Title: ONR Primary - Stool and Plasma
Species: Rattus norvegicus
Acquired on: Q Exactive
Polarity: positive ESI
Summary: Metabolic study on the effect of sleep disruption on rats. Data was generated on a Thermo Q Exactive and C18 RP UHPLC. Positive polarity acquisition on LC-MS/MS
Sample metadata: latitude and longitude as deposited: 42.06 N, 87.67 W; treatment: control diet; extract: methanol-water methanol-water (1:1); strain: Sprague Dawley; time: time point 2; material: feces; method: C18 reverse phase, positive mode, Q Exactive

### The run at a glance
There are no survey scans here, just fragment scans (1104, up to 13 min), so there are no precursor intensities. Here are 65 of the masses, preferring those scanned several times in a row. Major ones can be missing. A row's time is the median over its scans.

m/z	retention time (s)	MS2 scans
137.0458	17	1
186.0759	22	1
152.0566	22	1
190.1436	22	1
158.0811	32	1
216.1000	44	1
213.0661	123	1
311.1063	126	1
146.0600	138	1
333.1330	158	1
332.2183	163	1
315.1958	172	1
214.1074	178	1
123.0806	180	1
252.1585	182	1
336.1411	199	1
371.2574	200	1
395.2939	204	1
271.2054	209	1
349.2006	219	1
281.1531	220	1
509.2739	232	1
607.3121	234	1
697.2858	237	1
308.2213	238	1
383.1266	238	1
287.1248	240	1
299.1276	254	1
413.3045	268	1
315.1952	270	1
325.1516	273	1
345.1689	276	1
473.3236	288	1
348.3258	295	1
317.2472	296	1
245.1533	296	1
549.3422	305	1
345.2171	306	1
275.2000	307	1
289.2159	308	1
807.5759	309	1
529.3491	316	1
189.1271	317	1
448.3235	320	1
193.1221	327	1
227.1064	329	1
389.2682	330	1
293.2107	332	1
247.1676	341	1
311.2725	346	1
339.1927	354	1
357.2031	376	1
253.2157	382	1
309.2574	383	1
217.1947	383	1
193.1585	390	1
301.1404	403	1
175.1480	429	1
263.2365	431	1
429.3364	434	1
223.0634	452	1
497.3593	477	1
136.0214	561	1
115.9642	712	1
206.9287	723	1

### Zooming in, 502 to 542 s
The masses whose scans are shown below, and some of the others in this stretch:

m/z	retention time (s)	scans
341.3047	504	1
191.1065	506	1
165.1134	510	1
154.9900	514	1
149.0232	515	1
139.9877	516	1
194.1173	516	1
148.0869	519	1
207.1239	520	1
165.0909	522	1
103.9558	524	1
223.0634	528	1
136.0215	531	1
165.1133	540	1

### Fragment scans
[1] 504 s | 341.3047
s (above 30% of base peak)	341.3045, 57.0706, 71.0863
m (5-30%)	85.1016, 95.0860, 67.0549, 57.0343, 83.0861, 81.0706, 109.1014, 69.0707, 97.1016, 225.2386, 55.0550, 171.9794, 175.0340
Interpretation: Probably MG 18:0, C21H42O4, as [M+H-H2O]+. Confidence 0.81.
Peak assignments: 341.3045 C21H41O3+ (precursor) | 109.1014 C8H13+ | 97.1016 C7H13+ | 95.0860 C7H11+ | 85.1016 C6H13+ | 83.0861 C6H11+ | 81.0706 C6H9+ | 71.0863 C5H11+ | 69.0707 C5H9+ | 67.0549 C5H7+ | 57.0706 C4H9+ | 57.0343 C3H5O+ | 55.0550 C4H7+

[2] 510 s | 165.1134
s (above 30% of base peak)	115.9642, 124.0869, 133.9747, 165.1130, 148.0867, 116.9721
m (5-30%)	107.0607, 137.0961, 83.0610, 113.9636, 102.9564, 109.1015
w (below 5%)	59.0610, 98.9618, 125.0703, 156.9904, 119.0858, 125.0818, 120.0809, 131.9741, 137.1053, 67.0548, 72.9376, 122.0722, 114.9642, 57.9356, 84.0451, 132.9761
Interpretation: Ion formula probably C8H13N4+.

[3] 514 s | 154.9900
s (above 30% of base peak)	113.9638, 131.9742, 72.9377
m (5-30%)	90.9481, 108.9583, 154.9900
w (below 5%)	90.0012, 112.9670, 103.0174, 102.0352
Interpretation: Likely inorganic or metal-containing ion. Confidence 0.80.

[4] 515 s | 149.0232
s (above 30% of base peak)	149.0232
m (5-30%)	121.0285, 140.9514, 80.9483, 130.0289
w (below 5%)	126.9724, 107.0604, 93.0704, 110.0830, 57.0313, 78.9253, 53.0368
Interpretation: Ion formula probably C8H5O3+.

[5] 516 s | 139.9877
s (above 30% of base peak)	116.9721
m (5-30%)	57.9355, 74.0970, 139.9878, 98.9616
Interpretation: Likely inorganic or metal-containing ion. Confidence 0.80.

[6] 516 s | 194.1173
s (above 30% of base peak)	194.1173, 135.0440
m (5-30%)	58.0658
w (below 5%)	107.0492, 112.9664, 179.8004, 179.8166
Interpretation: Tentatively (4-carboxyphenyl)methyl-trimethylazanium, C[N+](C)(C)Cc1ccc(C(=O)O)cc1 (C11H16NO2, [M]+). Confidence 0.58.
Structure candidates for C11H16NO2 [M]+, most likely first: 0.58 (4-carboxyphenyl)methyl-trimethylazanium, C[N+](C)(C)Cc1ccc(C(=O)O)cc1 | 0.06 (3-carboxyphenyl)methyl-trimethylazanium, C[N+](C)(C)Cc1cccc(C(=O)O)c1 | 0.36 something else
Peak assignments: 194.1173 C11H16NO2+ (precursor) | 135.0440 C8H7O2+ (loss of C3H9N) | 107.0492 C7H7O+ (loss of C4H9NO) | 58.0658 C3H8N+

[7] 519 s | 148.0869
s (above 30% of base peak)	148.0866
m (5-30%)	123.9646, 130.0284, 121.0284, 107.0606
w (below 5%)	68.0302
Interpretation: Composition C8H10N3+; not identified further. A better scan would help confirm this.

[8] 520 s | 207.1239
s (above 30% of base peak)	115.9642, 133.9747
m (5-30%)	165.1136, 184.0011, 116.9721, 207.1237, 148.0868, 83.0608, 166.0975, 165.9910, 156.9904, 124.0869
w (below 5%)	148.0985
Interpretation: Composition C10H15N4O+; not identified further. A better scan would help confirm this. Much of the strong signal is not assigned to this ion.

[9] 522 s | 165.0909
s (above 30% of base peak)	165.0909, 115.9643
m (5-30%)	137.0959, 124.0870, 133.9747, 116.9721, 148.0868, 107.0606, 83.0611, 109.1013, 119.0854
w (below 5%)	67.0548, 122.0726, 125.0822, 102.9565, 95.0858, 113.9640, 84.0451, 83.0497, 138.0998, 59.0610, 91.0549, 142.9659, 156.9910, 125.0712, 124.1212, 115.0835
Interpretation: Ion formula probably C10H13O2+.

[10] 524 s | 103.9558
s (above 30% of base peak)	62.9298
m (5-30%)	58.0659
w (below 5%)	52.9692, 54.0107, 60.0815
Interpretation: Likely inorganic or metal-containing ion. A better scan would help confirm this. Confidence 0.76.

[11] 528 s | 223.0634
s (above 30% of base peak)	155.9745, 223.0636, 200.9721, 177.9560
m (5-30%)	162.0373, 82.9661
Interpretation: Likely inorganic or metal-containing ion. A better scan would help confirm this. Confidence 0.78.

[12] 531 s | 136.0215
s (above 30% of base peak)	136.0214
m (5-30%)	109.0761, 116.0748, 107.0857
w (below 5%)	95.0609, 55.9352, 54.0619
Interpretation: Unknown.

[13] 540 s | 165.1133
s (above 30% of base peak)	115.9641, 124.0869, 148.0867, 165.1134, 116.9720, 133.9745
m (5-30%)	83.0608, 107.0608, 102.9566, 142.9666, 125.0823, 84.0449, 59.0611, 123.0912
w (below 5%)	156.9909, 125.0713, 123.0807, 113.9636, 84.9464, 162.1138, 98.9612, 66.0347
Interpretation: Ion formula probably C8H13N4+.

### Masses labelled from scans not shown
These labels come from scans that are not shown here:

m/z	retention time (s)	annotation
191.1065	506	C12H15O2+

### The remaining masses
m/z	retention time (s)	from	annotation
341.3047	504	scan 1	likely MG 18:0, C21H42O4 [M+H-H2O]+
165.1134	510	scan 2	tentatively C8H13N4+
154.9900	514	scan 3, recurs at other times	probably an inorganic or metal-containing ion (perhaps background, or a peak's tail)
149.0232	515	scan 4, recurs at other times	tentatively C8H5O3+ (perhaps background, or a peak's tail)
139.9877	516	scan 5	probably an inorganic or metal-containing ion
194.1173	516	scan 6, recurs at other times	tentatively (4-carboxyphenyl)methyl-trimethylazanium, C11H16NO2 [M]+, usually a lab contaminant (perhaps background, or a peak's tail)
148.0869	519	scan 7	probably C8H10N3+
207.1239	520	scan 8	probably C10H15N4O+ (the spectrum may be mixed)
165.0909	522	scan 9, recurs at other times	tentatively C10H13O2+ (perhaps background, or a peak's tail)
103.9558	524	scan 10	probably an inorganic or metal-containing ion
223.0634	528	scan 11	probably an inorganic or metal-containing ion
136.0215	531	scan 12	unknown
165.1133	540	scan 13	tentatively C8H13N4+